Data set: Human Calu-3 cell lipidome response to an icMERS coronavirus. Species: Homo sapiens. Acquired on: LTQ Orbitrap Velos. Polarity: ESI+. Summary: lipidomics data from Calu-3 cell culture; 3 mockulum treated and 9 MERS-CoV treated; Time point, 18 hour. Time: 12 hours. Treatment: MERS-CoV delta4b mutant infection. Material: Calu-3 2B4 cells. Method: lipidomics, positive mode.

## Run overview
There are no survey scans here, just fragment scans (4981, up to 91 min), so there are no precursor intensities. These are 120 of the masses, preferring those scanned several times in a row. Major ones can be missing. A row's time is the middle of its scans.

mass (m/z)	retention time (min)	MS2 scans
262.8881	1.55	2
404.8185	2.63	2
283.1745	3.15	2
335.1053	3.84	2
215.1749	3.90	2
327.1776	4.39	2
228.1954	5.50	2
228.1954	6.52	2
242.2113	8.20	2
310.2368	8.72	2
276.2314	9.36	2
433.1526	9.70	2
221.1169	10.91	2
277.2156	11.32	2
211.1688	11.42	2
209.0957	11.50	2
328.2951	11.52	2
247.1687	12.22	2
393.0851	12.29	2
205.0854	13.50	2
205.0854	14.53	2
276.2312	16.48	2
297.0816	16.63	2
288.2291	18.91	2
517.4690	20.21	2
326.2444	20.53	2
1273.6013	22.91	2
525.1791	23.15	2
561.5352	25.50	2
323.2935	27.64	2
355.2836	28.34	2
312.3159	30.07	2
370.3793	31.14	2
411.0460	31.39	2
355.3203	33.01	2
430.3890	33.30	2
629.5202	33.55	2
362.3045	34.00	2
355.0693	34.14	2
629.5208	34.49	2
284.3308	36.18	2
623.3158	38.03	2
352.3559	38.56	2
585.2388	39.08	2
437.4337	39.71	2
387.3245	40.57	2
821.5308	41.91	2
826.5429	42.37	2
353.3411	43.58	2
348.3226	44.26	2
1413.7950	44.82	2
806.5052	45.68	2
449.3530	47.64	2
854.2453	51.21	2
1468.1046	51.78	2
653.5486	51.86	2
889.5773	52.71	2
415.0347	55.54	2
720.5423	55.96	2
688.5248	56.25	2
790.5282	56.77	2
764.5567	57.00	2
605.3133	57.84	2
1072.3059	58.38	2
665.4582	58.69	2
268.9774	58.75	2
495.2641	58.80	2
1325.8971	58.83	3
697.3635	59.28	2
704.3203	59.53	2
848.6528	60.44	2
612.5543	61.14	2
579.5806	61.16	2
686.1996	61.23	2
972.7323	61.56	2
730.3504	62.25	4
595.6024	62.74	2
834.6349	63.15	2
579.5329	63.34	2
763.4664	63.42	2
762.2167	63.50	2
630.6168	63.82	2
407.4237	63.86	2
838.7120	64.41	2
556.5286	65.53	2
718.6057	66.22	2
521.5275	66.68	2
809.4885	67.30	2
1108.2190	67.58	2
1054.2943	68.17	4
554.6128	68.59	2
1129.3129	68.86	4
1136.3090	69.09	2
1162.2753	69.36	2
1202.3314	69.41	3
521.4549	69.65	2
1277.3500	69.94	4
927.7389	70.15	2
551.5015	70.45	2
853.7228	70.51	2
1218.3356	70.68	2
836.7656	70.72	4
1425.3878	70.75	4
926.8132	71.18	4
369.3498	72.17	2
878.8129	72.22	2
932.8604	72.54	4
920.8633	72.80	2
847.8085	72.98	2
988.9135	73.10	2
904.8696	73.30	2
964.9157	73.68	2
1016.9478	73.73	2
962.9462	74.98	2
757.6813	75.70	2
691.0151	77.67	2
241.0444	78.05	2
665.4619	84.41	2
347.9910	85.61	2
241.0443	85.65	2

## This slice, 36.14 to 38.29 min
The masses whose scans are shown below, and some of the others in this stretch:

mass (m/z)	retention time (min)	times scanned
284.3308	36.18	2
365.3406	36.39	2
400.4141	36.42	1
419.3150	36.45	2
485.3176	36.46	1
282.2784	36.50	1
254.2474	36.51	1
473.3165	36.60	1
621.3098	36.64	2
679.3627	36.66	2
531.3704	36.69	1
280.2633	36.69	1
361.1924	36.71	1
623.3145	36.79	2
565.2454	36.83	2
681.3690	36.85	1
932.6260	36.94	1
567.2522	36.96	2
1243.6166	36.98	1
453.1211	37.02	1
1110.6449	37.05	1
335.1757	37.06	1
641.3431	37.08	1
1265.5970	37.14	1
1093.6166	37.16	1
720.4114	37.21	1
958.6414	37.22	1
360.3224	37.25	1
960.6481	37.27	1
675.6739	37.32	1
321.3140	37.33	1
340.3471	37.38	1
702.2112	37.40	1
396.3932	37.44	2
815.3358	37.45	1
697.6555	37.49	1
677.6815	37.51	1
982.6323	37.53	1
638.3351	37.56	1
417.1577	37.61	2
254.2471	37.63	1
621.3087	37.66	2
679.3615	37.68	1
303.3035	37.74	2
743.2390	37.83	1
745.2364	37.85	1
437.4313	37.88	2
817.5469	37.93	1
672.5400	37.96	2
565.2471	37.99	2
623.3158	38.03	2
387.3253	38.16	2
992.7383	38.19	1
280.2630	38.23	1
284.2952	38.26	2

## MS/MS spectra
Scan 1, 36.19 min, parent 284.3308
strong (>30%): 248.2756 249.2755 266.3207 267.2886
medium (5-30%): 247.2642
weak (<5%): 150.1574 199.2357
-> Best ion formula, uncertain: C19H42N+. This scan alone may not settle the call. Some main peaks are unassigned, so the spectrum may be mixed.

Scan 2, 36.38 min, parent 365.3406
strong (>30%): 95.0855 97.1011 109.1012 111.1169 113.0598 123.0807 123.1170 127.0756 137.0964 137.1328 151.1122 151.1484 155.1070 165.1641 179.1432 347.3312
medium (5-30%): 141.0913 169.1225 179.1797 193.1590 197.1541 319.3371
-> Ion formula C24H45O2+; adduct and structure open.
Peak formulas, by exact mass:
  m/z 95.0855 C7H11+
  m/z 97.1011 C7H13+
  m/z 109.1012 C8H13+
  m/z 111.1169 C8H15+
  m/z 113.0598 C6H9O2+
  m/z 123.0807 C8H11O+
  m/z 123.1170 C9H15+
  m/z 127.0756 C7H11O2+
  m/z 137.0964 C9H13O+
  m/z 137.1328 C10H17+
  m/z 141.0913 C8H13O2+
  m/z 151.1122 C10H15O+
  m/z 151.1484 C11H19+
  m/z 155.1070 C9H15O2+
  m/z 165.1641 C12H21+
  m/z 169.1225 C10H17O2+
  m/z 179.1432 C12H19O+
  m/z 179.1797 C13H23+
  m/z 193.1590 C13H21O+
  m/z 197.1541 C12H21O2+
  m/z 319.3371 C23H43+ (CH2O2 lost)
  m/z 347.3312 C24H43O+ (H2O lost)

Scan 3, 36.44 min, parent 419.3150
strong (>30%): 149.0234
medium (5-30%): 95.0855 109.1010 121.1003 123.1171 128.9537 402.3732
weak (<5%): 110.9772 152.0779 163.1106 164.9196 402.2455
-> Likely formula C26H42O4 ([M+H]+, ion C26H43O4+). This scan alone may not settle the call.
Structure candidates for C26H42O4 [M+H]+, most likely first:
  Diisononyl phthalate, CC(C)CCCCCCOC(=O)c1ccccc1C(=O)OCCCCCCC(C)C: 0.20
  Octyl decyl phthalate, CCCCCCCCCCOC(=O)c1ccccc1C(=O)OCCCCCCCC: 0.05
  Dinonyl phthalate, CCCCCCCCCOC(=O)c1ccccc1C(=O)OCCCCCCCCC: 0.03
  1-O-dodecyl 2-O-(4-methylpentyl) benzene-1,2-dicarboxylate, CCCCCCCCCCCCOC(=O)c1ccccc1C(=O)OCCCC(C)C: 0.03
  Di(2-nonyl) phthalate, CCCCCCCC(C)OC(=O)c1ccccc1C(=O)OC(C)CCCCCCC: 0.03
  not listed: 0.66
Peak formulas, by exact mass:
  m/z 95.0855 C7H11+
  m/z 109.1010 C8H13+
  m/z 123.1171 C9H15+
  m/z 149.0234 C8H5O3+

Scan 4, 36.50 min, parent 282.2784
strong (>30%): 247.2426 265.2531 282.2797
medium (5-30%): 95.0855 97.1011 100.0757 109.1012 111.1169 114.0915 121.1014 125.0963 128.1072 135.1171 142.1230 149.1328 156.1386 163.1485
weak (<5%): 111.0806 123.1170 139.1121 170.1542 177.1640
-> [M+H]+ of FA 18:1 amide, C18H35NO; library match, given at the level the spectrum supports.
Peak formulas, by exact mass:
  m/z 95.0855 C7H11+
  m/z 97.1011 C7H13+
  m/z 100.0757 C5H10NO+
  m/z 109.1012 C8H13+
  m/z 111.0806 C7H11O+
  m/z 111.1169 C8H15+
  m/z 114.0915 C6H12NO+
  m/z 121.1014 C9H13+
  m/z 123.1170 C9H15+
  m/z 125.0963 C8H13O+
  m/z 128.1072 C7H14NO+
  m/z 135.1171 C10H15+
  m/z 139.1121 C9H15O+
  m/z 142.1230 C8H16NO+
  m/z 149.1328 C11H17+
  m/z 156.1386 C9H18NO+
  m/z 170.1542 C10H20NO+
  m/z 247.2426 C18H31+ (H2O + NH3 lost)
  m/z 265.2531 C18H33O+ (NH3 lost)
  m/z 282.2797 C18H36NO+ precursor

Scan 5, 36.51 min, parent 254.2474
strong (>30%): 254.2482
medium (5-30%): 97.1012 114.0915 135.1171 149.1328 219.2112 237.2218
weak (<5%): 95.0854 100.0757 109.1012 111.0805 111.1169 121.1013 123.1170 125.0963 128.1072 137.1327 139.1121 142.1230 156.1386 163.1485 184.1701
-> Likely formula C16H31NO ([M+H]+, ion C16H32NO+).
Peak formulas, by exact mass:
  m/z 95.0854 C7H11+
  m/z 97.1012 C7H13+
  m/z 100.0757 C5H10NO+
  m/z 109.1012 C8H13+
  m/z 111.0805 C7H11O+
  m/z 111.1169 C8H15+
  m/z 114.0915 C6H12NO+
  m/z 121.1013 C9H13+
  m/z 123.1170 C9H15+
  m/z 125.0963 C8H13O+
  m/z 128.1072 C7H14NO+
  m/z 135.1171 C10H15+
  m/z 137.1327 C10H17+
  m/z 139.1121 C9H15O+
  m/z 142.1230 C8H16NO+
  m/z 156.1386 C9H18NO+ (C7H14 lost)
  m/z 184.1701 C11H22NO+ (C5H10 lost)
  m/z 219.2112 C16H27+ (H2O + NH3 lost)
  m/z 237.2218 C16H29O+ (NH3 lost)
  m/z 254.2482 C16H32NO+ precursor

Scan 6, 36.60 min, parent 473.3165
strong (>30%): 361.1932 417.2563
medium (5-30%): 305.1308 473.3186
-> Likely formula C29H45O3P ([M+H]+, ion C29H46O3P+).
Peak formulas, by exact mass:
  m/z 305.1308 C17H22O3P+
  m/z 361.1932 C21H30O3P+
  m/z 417.2563 C25H38O3P+ (C4H8 lost)
  m/z 473.3186 C29H46O3P+ precursor

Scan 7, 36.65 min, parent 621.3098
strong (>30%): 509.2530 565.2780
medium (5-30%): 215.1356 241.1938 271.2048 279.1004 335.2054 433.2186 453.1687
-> Ion formula C33H51O7P2+; adduct and structure open. This scan alone may not settle the call.

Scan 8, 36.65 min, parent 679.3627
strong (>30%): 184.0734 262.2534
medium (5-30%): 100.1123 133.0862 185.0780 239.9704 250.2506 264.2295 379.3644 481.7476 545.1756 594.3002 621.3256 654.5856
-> Fragments with one fitting formula: 133.0862 C6H13O3+, 100.1123 C6H14N+.

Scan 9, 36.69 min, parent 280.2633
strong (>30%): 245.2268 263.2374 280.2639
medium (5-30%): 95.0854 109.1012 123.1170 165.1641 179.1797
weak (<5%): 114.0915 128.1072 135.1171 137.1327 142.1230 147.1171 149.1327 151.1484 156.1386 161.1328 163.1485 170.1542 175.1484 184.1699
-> Ion formula C18H34NO+; adduct and structure open. Class: Fatty Acyls.
Peak formulas, by exact mass:
  m/z 95.0854 C7H11+
  m/z 109.1012 C8H13+
  m/z 114.0915 C6H12NO+
  m/z 123.1170 C9H15+
  m/z 128.1072 C7H14NO+
  m/z 135.1171 C10H15+
  m/z 137.1327 C10H17+
  m/z 142.1230 C8H16NO+
  m/z 147.1171 C11H15+
  m/z 149.1327 C11H17+
  m/z 151.1484 C11H19+
  m/z 156.1386 C9H18NO+
  m/z 163.1485 C12H19+
  m/z 165.1641 C12H21+
  m/z 170.1542 C10H20NO+
  m/z 179.1797 C13H23+
  m/z 184.1699 C11H22NO+ (C7H12 lost)
  m/z 245.2268 C18H29+ (H2O + NH3 lost)
  m/z 263.2374 C18H31O+ (NH3 lost)
  m/z 280.2639 C18H34NO+ precursor

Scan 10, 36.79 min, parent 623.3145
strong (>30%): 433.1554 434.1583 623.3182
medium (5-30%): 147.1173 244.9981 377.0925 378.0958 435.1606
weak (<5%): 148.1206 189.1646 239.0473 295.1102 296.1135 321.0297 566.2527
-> Best ion formula, uncertain: C33H51O7P2+. The selected precursor is its M+2 isotope peak.

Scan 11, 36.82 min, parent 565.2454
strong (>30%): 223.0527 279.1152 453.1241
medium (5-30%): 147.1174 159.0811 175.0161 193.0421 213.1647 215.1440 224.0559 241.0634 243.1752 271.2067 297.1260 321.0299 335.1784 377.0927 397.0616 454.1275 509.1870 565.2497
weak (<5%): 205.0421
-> Best ion formula, uncertain: C29H43O7P2+.
Peak formulas, by exact mass:
  m/z 147.1174 C11H15+
  m/z 159.0811 C11H11O+
  m/z 175.0161 C6H8O4P+
  m/z 213.1647 C16H21+
  m/z 215.1440 C15H19O+
  m/z 223.0527 C11H12O3P+
  m/z 241.0634 C11H14O4P+
  m/z 243.1752 C17H23O+
  m/z 271.2067 C19H27O+
  m/z 279.1152 C15H20O3P+
  m/z 297.1260 C15H22O4P+
  m/z 321.0299 C11H15O7P2+
  m/z 377.0927 C15H23O7P2+
  m/z 397.0616 C17H19O7P2+
  m/z 453.1241 C21H27O7P2+
  m/z 509.1870 C25H35O7P2+ (C4H8 lost)
  m/z 565.2497 C29H43O7P2+ precursor

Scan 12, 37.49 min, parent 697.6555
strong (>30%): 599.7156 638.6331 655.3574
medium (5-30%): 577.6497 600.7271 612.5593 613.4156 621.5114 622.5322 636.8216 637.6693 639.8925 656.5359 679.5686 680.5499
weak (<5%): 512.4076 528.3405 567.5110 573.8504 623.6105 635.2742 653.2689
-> Likely inorganic or metal-containing ion.

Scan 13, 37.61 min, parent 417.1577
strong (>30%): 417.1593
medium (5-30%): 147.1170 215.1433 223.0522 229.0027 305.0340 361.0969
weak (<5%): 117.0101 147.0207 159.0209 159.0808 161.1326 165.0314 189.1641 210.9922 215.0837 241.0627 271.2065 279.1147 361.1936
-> Likely formula C19H30O6P2 ([M+H]+, ion C19H31O6P2+).
Structure candidates for C19H30O6P2 [M+H]+, most likely first:
  CC(C)(C)c1ccc(OP2OCC3(COP(O)OC3)CO2)c(C(C)(C)C)c1: 0.56
  not listed: 0.44
Peak formulas, by exact mass:
  m/z 147.0207 C5H8O3P+
  m/z 147.1170 C11H15+
  m/z 159.0209 C6H8O3P+
  m/z 159.0808 C11H11O+
  m/z 161.1326 C12H17+
  m/z 189.1641 C14H21+
  m/z 210.9922 C5H9O5P2+
  m/z 215.0837 C10H16O3P+
  m/z 215.1433 C15H19O+
  m/z 223.0522 C11H12O3P+
  m/z 229.0027 C5H11O6P2+
  m/z 279.1147 C15H20O3P+
  m/z 305.0340 C11H15O6P2+
  m/z 361.0969 C15H23O6P2+ (C4H8 lost)
  m/z 417.1593 C19H31O6P2+ precursor

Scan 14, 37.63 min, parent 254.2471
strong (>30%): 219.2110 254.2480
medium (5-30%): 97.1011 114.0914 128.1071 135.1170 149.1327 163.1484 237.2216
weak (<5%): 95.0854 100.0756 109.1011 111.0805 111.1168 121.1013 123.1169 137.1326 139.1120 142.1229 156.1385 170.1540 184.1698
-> Likely formula C16H31NO ([M+H]+, ion C16H32NO+).
Peak formulas, by exact mass:
  m/z 95.0854 C7H11+
  m/z 97.1011 C7H13+
  m/z 100.0756 C5H10NO+
  m/z 109.1011 C8H13+
  m/z 111.0805 C7H11O+
  m/z 111.1168 C8H15+
  m/z 114.0914 C6H12NO+
  m/z 121.1013 C9H13+
  m/z 123.1169 C9H15+
  m/z 128.1071 C7H14NO+
  m/z 135.1170 C10H15+
  m/z 137.1326 C10H17+
  m/z 139.1120 C9H15O+
  m/z 142.1229 C8H16NO+
  m/z 156.1385 C9H18NO+ (C7H14 lost)
  m/z 170.1540 C10H20NO+ (C6H12 lost)
  m/z 184.1698 C11H22NO+ (C5H10 lost)
  m/z 219.2110 C16H27+ (H2O + NH3 lost)
  m/z 237.2216 C16H29O+ (NH3 lost)
  m/z 254.2480 C16H32NO+ precursor

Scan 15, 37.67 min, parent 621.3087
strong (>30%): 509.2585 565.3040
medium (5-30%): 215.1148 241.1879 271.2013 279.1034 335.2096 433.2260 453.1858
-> Ion formula C33H51O7P2+; adduct and structure open. This scan alone may not settle the call. Some main peaks are unassigned, so the spectrum may be mixed.

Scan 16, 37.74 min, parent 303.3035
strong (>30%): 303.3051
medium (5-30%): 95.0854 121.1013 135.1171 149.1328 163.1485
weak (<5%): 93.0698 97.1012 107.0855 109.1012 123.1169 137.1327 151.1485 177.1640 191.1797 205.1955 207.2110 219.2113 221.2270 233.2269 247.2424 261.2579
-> Ion formula C22H39+; adduct and structure open.
Peak formulas, by exact mass:
  m/z 93.0698 C7H9+
  m/z 95.0854 C7H11+
  m/z 97.1012 C7H13+
  m/z 107.0855 C8H11+
  m/z 109.1012 C8H13+
  m/z 121.1013 C9H13+
  m/z 123.1169 C9H15+
  m/z 135.1171 C10H15+
  m/z 137.1327 C10H17+
  m/z 149.1328 C11H17+
  m/z 151.1485 C11H19+
  m/z 163.1485 C12H19+
  m/z 177.1640 C13H21+
  m/z 191.1797 C14H23+
  m/z 205.1955 C15H25+ (C7H14 lost)
  m/z 207.2110 C15H27+ (C7H12 lost)
  m/z 219.2113 C16H27+ (C6H12 lost)
  m/z 221.2270 C16H29+ (C6H10 lost)
  m/z 233.2269 C17H29+ (C5H10 lost)
  m/z 247.2424 C18H31+ (C4H8 lost)
  m/z 261.2579 C19H33+ (C3H6 lost)
  m/z 303.3051 C22H39+ precursor

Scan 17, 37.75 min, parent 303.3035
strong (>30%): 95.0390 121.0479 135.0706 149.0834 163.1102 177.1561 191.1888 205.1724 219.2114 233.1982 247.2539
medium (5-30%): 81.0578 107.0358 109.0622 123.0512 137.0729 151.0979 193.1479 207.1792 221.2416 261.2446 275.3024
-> Ion formula C22H39+; adduct and structure open. This scan alone may not settle the call. Some main peaks are unassigned, so the spectrum may be mixed.

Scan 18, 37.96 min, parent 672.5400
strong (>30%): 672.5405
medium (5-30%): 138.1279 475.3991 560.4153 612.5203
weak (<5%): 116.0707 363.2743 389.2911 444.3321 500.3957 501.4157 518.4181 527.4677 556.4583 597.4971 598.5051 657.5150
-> Tentative formulas, best first: C38H74NO8+ 0.70. The first would be C38H73NO8 as [M+H]+. Assuming C38H74NO8+: fragment formulas: 612.5203 C36H70NO6+, 598.5051 C35H68NO6+, 560.4153 C30H58NO8+, 556.4583 C32H62NO6+, 527.4677 C32H63O5+, 501.4157 C29H57O6+, 500.3957 C28H54NO6+, 475.3991 C27H55O6+, 444.3321 C24H46NO6+, 389.2911 C21H41O6+, 363.2743 C19H39O6+, 138.1279 C9H16N+, 116.0707 C5H10NO2+. Mass differences fit C2H4O2 to 612.5203.

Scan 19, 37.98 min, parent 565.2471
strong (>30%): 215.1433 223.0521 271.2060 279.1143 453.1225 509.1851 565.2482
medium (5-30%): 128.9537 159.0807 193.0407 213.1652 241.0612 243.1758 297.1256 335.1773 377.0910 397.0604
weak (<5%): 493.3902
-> Best ion formula, uncertain: C29H43O7P2+.
Peak formulas, by exact mass:
  m/z 159.0807 C11H11O+
  m/z 215.1433 C15H19O+
  m/z 223.0521 C11H12O3P+
  m/z 271.2060 C19H27O+
  m/z 279.1143 C15H20O3P+
  m/z 297.1256 C15H22O4P+
  m/z 335.1773 C19H28O3P+
  m/z 377.0910 C15H23O7P2+
  m/z 397.0604 C17H19O7P2+
  m/z 453.1225 C21H27O7P2+
  m/z 509.1851 C25H35O7P2+ (C4H8 lost)
  m/z 565.2482 C29H43O7P2+ precursor

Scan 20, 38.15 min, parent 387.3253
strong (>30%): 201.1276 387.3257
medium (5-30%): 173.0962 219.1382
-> Best ion formula, uncertain: C26H43O2+.
Peak formulas, by exact mass:
  m/z 173.0962 C12H13O+
  m/z 201.1276 C14H17O+
  m/z 219.1382 C14H19O2+
  m/z 387.3257 C26H43O2+ precursor

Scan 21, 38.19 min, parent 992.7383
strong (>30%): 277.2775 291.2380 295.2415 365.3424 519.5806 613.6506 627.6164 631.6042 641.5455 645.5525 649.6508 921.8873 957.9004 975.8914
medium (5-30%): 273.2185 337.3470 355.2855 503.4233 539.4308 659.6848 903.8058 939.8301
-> Best ion formula, uncertain: C57H102NO12+. This scan alone may not settle the call.

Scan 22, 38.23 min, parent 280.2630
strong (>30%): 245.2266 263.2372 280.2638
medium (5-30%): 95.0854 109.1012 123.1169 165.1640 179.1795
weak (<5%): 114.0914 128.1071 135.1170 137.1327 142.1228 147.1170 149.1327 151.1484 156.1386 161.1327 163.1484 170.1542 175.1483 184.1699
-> Ion formula C18H34NO+; adduct and structure open. Class: Fatty Acyls.
Peak formulas, by exact mass:
  m/z 95.0854 C7H11+
  m/z 109.1012 C8H13+
  m/z 114.0914 C6H12NO+
  m/z 123.1169 C9H15+
  m/z 128.1071 C7H14NO+
  m/z 135.1170 C10H15+
  m/z 137.1327 C10H17+
  m/z 142.1228 C8H16NO+
  m/z 147.1170 C11H15+
  m/z 149.1327 C11H17+
  m/z 151.1484 C11H19+
  m/z 156.1386 C9H18NO+
  m/z 163.1484 C12H19+
  m/z 165.1640 C12H21+
  m/z 170.1542 C10H20NO+
  m/z 179.1795 C13H23+
  m/z 184.1699 C11H22NO+ (C7H12 lost)
  m/z 245.2266 C18H29+ (H2O + NH3 lost)
  m/z 263.2372 C18H31O+ (NH3 lost)
  m/z 280.2638 C18H34NO+ precursor

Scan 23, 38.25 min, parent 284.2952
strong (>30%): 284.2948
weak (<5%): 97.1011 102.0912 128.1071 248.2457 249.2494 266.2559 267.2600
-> Best ion formula, uncertain: C18H38NO+. This scan alone may not settle the call.

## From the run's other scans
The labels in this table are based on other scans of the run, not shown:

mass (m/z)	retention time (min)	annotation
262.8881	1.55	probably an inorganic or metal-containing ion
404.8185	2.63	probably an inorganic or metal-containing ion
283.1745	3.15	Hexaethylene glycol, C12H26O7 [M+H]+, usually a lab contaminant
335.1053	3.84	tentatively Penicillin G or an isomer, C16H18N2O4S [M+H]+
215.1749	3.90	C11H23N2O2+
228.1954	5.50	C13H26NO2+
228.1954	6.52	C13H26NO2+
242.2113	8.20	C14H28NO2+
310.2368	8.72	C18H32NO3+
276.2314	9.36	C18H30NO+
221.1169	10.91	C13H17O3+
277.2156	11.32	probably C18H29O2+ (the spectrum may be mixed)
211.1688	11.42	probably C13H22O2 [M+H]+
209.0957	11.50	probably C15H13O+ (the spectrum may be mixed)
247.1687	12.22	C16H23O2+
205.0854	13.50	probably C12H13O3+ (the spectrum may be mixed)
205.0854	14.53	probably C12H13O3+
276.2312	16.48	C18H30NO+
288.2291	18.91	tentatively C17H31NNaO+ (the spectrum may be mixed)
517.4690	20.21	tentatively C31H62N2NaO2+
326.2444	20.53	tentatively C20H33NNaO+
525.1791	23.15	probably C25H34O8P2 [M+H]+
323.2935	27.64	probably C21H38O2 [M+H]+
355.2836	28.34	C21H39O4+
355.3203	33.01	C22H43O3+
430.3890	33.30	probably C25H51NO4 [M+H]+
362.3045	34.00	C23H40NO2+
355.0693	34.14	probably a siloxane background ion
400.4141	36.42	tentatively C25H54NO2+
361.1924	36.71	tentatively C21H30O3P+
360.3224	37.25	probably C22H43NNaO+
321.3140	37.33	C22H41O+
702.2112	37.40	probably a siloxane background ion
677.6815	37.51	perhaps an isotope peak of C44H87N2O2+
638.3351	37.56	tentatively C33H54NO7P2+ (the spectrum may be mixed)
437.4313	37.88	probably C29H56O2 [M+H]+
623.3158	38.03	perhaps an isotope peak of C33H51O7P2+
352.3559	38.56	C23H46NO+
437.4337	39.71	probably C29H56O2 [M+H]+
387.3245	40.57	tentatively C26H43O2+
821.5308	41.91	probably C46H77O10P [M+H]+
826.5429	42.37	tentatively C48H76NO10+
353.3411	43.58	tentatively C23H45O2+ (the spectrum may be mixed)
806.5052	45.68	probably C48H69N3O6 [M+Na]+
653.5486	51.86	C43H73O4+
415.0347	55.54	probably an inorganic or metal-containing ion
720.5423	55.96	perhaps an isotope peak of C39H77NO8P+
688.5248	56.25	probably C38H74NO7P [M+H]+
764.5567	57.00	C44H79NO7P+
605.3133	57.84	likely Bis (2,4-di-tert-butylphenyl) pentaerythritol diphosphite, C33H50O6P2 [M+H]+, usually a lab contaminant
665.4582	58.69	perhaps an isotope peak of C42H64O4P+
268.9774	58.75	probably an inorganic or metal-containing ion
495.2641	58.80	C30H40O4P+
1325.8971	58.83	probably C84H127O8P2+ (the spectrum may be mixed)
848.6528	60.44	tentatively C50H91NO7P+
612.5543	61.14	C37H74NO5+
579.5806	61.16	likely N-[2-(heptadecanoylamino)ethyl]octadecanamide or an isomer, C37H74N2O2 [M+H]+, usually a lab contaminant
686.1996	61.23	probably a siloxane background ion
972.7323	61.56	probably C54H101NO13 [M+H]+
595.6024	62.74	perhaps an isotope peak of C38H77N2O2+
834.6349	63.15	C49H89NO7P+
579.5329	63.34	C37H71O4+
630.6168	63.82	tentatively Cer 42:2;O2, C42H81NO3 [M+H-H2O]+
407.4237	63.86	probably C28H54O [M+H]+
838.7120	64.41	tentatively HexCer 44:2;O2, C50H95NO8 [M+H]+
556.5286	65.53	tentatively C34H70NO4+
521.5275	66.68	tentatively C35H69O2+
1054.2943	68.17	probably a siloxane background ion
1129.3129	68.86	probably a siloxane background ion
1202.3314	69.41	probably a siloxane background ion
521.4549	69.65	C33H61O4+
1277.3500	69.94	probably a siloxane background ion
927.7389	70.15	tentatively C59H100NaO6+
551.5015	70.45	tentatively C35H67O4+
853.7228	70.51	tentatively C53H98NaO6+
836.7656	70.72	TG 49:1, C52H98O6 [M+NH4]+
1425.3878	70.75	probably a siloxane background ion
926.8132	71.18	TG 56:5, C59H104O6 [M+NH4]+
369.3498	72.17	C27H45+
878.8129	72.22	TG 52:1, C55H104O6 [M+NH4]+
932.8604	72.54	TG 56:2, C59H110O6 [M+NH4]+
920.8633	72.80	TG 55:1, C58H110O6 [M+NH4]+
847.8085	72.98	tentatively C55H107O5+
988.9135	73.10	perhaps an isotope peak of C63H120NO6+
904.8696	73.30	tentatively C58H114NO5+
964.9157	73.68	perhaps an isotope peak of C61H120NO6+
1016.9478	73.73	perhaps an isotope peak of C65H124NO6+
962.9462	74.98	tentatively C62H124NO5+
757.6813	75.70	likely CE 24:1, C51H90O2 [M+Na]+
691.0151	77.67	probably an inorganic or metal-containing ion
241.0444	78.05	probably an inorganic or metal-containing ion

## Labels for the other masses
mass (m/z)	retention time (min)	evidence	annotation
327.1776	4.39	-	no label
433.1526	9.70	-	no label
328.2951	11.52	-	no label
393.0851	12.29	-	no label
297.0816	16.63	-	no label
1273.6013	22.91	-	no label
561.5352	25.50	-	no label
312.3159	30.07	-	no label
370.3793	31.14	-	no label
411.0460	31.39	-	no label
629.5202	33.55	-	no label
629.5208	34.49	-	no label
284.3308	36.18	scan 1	tentatively C19H42N+ (the spectrum may be mixed)
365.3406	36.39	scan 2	C24H45O2+
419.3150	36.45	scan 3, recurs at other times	probably C26H42O4 [M+H]+ (perhaps background, or a peak's tail)
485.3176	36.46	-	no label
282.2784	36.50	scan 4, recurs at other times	putatively FA 18:1 amide, C18H35NO [M+H]+, usually a lab contaminant (perhaps background, or a peak's tail)
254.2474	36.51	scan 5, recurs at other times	probably C16H31NO [M+H]+ (perhaps background, or a peak's tail)
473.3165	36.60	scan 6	probably C29H45O3P [M+H]+
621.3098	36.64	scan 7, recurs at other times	probably C33H51O7P2+ (perhaps background, or a peak's tail)
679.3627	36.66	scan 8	no label
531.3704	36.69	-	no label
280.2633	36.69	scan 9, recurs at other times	C18H34NO+ (perhaps background, or a peak's tail)
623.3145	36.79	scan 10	perhaps an isotope peak of C33H51O7P2+
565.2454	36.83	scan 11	tentatively C29H43O7P2+
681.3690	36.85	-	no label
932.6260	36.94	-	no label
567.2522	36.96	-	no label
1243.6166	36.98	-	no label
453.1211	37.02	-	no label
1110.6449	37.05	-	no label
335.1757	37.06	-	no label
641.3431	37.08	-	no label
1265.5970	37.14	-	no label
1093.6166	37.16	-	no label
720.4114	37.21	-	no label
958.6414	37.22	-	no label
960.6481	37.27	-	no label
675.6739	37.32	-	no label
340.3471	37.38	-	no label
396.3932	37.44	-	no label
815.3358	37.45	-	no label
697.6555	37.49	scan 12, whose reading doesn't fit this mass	no label
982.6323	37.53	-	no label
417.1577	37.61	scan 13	probably C19H30O6P2 [M+H]+
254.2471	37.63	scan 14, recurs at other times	probably C16H31NO [M+H]+ (perhaps background, or a peak's tail)
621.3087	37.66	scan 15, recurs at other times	probably C33H51O7P2+ (the spectrum may be mixed) (perhaps background, or a peak's tail)
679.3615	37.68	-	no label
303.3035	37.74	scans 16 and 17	C22H39+
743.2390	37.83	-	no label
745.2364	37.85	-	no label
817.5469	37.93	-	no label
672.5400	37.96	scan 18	no label
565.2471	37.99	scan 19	tentatively C29H43O7P2+
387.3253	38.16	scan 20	tentatively C26H43O2+
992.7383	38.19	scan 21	tentatively C57H102NO12+
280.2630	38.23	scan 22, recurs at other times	C18H34NO+ (perhaps background, or a peak's tail)
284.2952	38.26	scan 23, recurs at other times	tentatively C18H38NO+ (perhaps background, or a peak's tail)
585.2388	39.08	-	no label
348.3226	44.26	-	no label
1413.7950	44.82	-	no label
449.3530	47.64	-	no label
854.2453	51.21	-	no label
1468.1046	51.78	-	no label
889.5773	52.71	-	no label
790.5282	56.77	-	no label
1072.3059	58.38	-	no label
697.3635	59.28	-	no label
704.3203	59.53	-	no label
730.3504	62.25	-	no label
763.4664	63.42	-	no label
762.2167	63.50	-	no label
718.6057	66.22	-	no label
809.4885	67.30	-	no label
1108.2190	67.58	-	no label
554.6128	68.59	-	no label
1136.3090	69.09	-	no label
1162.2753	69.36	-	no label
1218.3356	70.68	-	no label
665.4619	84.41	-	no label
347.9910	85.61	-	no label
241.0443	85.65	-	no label